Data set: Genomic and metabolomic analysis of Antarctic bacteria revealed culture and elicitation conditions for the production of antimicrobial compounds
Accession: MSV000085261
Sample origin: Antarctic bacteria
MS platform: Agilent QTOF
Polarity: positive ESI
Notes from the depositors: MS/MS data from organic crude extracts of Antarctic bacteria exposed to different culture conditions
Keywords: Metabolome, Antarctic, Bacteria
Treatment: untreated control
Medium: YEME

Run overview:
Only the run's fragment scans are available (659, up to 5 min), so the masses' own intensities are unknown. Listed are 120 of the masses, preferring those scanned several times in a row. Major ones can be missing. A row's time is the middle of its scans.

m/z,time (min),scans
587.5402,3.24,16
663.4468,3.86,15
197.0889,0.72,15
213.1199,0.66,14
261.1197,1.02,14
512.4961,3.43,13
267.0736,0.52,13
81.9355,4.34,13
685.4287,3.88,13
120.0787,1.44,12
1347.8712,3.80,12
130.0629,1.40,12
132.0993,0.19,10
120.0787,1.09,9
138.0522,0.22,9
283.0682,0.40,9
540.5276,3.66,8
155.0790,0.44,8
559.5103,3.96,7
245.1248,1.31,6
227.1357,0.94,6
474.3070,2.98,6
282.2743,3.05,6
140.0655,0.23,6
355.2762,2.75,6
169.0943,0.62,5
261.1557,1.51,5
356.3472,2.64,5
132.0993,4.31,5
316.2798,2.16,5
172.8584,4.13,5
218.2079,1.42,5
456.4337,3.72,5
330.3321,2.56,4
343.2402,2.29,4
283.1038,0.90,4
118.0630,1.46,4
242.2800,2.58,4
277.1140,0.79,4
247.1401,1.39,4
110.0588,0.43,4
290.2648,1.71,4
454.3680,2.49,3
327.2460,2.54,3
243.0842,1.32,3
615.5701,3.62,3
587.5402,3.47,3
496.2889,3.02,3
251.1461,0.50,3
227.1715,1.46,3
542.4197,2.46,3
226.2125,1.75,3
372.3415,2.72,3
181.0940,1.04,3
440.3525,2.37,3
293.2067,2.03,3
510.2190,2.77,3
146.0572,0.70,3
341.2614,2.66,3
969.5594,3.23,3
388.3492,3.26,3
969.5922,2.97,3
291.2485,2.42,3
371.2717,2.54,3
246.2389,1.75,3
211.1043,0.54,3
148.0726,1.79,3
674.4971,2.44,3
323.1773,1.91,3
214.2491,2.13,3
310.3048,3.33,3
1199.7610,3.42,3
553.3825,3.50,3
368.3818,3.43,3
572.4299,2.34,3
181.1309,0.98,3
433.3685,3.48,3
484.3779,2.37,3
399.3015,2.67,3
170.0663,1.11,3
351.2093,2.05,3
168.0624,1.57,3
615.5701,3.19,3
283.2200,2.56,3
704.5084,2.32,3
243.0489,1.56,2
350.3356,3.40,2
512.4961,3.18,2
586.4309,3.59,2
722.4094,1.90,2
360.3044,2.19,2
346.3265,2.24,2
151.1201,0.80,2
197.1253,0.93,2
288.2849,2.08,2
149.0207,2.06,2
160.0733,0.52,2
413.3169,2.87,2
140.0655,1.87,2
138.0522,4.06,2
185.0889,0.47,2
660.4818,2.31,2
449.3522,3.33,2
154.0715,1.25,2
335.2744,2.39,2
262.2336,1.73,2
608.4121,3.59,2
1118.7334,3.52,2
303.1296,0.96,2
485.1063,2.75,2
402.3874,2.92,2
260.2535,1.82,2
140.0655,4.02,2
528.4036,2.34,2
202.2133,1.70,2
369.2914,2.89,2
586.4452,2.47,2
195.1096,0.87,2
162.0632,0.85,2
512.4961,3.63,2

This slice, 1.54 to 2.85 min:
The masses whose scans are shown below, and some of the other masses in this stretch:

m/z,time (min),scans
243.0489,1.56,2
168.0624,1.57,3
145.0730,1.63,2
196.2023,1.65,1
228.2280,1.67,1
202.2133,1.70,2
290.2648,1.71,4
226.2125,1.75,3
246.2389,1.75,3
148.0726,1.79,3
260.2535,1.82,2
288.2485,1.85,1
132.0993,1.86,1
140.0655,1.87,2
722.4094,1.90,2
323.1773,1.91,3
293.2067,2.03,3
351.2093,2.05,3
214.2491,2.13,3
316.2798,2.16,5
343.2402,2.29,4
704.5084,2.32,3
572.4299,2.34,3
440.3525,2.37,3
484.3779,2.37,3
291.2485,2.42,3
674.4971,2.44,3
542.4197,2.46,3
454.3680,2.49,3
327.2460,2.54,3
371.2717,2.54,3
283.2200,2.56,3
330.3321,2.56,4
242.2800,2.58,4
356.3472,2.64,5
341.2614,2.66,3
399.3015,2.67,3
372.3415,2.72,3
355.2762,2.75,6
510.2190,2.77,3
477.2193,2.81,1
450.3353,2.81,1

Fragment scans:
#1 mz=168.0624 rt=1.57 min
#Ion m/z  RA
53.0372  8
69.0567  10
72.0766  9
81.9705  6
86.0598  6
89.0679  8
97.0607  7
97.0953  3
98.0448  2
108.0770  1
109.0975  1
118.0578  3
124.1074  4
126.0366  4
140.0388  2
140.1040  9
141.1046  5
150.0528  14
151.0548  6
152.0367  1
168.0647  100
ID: Losses from the precursor: H2O to 150.0528. Fragments with one fitting formula: 86.0598 C4H8NO+.

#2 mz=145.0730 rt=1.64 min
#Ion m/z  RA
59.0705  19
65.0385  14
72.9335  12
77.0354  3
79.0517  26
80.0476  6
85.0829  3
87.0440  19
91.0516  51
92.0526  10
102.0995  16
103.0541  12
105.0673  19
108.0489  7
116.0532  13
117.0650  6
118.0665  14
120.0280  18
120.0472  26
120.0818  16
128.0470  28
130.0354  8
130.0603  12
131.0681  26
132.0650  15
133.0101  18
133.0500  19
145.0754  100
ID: Losses from the precursor: NH3 to 128.0470. Fragments with one fitting formula: 132.0650 C5H10NO3+, 87.0440 C4H7O2+, 65.0385 C5H5+.

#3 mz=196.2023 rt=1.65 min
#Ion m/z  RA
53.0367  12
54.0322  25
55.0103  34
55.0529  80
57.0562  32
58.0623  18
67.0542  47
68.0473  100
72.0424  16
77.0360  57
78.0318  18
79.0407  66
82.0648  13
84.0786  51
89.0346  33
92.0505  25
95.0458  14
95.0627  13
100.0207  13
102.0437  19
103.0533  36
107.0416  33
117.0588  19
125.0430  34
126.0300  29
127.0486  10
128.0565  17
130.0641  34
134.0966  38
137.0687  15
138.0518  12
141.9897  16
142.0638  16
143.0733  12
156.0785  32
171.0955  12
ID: Not annotated.

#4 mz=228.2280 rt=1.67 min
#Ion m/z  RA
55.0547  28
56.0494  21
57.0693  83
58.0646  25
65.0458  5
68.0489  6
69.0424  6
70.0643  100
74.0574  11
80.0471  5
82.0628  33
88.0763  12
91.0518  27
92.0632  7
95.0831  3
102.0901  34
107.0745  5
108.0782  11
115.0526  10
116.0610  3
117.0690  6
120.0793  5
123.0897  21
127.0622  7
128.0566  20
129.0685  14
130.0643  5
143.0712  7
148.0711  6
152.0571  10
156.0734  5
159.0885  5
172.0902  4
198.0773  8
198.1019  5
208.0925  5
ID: No annotation.

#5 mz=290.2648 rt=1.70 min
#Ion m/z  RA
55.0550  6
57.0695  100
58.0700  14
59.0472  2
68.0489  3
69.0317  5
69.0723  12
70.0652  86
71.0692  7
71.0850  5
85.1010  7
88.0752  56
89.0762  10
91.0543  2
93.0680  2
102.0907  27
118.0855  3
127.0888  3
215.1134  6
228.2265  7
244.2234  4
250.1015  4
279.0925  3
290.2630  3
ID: Ion C16H36NO3+, likely [M+H]+ of C16H35NO3; structure open. This scan alone may not settle the call. Confidence 0.72.
Peak formulas, by exact mass:
- 102.0907: C5H12NO+
- 88.0752: C4H10NO+
- 85.1010: C6H13+
- 71.0850: C5H11+
- 70.0652: C4H8N+
- 69.0317: C4H5O+
- 57.0695: C4H9+
- 55.0550: C4H7+
Structure candidates for C16H32O3 [M+NH4]+, most likely first:
- 16-hydroxypalmitic acid, O=C(O)CCCCCCCCCCCCCCCO (0.15)
- not listed (0.85)

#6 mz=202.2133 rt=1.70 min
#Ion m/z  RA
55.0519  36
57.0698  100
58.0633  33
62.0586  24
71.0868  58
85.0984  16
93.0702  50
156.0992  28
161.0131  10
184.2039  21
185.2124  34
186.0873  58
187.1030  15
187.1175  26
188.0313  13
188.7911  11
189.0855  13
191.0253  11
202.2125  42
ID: Losses from the precursor: H2O to 184.2039. Fragments with one fitting formula: 62.0586 C2H8NO+, 58.0633 C3H8N+.

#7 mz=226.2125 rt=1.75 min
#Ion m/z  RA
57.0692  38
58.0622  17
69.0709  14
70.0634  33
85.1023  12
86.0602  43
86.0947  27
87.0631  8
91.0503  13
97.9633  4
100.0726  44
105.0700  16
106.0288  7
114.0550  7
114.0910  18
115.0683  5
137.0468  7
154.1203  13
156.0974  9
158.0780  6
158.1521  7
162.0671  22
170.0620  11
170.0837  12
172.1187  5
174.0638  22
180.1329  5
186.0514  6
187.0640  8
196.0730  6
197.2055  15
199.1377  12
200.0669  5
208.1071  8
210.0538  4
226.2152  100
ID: Fragments with one fitting formula: 86.0947 C5H12N+, 70.0634 C4H8N+.

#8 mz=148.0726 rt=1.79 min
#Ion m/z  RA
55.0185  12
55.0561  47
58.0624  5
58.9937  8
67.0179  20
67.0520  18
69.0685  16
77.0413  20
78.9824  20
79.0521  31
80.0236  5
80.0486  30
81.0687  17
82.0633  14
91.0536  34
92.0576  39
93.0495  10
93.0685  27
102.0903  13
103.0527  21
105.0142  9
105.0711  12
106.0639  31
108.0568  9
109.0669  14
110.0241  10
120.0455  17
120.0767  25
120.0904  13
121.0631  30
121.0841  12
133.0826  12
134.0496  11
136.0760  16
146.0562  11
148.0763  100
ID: Losses from the precursor: HCN to 121.0631, CO to 120.0767. Fragments with one fitting formula: 69.0685 C5H9+, 55.0185 C3H3O+.

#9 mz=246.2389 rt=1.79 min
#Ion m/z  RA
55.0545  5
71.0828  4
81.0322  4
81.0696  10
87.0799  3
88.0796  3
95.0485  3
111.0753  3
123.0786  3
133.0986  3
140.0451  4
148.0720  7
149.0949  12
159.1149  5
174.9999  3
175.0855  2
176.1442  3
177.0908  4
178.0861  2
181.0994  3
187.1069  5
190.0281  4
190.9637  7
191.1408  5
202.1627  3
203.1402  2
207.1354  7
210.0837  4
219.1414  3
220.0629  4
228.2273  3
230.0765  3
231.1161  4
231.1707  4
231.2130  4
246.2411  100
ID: Losses from the precursor: H2O to 228.2273.

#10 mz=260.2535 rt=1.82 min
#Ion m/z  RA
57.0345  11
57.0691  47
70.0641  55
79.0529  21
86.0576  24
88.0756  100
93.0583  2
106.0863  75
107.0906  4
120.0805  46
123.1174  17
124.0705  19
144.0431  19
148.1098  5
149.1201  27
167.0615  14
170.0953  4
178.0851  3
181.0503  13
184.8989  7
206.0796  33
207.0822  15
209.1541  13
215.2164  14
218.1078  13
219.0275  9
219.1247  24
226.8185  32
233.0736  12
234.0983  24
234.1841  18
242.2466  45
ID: Fragments with one fitting formula: 57.0691 C4H9+, 57.0345 C3H5O+.

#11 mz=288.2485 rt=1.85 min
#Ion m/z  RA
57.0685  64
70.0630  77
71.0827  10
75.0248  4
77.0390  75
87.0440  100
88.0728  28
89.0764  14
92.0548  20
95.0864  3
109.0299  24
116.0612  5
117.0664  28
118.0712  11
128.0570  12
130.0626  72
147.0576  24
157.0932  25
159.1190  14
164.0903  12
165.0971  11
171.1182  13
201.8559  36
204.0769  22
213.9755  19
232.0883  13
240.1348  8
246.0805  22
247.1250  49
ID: Fragments with one fitting formula: 87.0440 C4H7O2+, 77.0390 C6H5+, 57.0685 C4H9+.

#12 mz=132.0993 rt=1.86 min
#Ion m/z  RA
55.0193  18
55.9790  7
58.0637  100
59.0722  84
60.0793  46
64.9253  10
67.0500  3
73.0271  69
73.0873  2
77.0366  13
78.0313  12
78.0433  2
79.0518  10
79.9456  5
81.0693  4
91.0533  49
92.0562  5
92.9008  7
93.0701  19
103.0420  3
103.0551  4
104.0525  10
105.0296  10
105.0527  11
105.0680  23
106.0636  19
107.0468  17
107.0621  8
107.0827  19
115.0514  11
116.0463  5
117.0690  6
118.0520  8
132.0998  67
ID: Losses from the precursor: C3H9N to 73.0271. Fragments with one fitting formula: 73.0271 C3H5O2+, 60.0793 C3H10N+, 58.0637 C3H8N+.

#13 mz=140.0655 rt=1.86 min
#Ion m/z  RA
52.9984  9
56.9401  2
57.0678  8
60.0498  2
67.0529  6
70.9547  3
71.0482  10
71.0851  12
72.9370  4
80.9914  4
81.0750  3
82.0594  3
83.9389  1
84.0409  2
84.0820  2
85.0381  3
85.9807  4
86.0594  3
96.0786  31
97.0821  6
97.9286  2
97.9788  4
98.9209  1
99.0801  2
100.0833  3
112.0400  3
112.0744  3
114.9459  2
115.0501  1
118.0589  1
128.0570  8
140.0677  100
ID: Losses from the precursor: C3H9N to 80.9914.

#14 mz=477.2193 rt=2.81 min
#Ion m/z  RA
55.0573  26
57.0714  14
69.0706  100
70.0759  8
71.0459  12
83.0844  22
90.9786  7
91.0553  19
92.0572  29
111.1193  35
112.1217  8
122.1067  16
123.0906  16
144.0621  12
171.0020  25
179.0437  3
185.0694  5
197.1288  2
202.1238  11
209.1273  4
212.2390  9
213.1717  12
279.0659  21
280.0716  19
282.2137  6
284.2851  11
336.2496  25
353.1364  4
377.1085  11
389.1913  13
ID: The ion is C27H34NaO6+. This scan alone may not settle the call.

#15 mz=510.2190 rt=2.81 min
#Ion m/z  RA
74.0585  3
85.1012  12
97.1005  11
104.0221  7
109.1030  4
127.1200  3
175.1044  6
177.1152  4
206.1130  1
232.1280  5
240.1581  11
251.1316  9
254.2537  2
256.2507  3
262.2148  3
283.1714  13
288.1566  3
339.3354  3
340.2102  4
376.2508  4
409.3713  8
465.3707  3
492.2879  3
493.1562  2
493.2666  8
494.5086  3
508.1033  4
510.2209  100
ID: Fragments with one fitting formula: 97.1005 C7H13+, 85.1012 C6H13+, 74.0585 C3H8NO+.

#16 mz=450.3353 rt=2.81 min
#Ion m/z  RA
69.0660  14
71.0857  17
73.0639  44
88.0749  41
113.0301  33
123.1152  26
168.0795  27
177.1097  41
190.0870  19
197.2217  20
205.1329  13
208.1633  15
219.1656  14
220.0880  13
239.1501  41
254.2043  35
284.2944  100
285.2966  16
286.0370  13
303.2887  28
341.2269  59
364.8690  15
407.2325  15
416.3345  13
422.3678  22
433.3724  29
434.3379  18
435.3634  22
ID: Fragments with one fitting formula: 88.0749 C4H10NO+, 71.0857 C5H11+.

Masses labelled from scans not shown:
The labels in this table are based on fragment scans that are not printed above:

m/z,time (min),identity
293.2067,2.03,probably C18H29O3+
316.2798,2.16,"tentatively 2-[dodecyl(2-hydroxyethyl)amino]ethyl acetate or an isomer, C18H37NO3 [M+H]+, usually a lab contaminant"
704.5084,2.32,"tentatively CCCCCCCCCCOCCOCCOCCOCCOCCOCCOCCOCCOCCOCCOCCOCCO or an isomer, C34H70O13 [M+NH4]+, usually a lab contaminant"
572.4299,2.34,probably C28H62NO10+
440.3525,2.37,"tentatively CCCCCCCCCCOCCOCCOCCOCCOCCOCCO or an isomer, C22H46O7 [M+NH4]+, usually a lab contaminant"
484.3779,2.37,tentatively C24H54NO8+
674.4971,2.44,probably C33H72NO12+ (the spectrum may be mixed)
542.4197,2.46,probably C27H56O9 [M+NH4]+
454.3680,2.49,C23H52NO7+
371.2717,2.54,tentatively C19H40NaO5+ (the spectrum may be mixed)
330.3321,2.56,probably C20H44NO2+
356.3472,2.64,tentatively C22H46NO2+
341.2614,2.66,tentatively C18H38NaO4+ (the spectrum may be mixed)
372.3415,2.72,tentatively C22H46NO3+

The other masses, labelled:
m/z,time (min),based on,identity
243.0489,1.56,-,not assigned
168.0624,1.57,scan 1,not assigned
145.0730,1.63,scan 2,not assigned
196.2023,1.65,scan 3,not assigned
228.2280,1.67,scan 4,not assigned
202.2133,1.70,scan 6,not assigned
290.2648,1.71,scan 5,probably C16H35NO3 [M+H]+
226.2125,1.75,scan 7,not assigned
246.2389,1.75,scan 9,not assigned
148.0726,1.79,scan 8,not assigned
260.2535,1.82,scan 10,not assigned
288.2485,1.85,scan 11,not assigned
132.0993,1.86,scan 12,not assigned
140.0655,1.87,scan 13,not assigned
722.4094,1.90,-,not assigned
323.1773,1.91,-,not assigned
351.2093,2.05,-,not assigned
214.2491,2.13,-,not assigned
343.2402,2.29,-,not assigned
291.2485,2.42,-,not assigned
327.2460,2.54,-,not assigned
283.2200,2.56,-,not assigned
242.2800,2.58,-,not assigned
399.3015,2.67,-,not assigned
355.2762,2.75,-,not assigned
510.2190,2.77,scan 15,not assigned
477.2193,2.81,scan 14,probably C27H34NaO6+
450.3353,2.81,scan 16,not assigned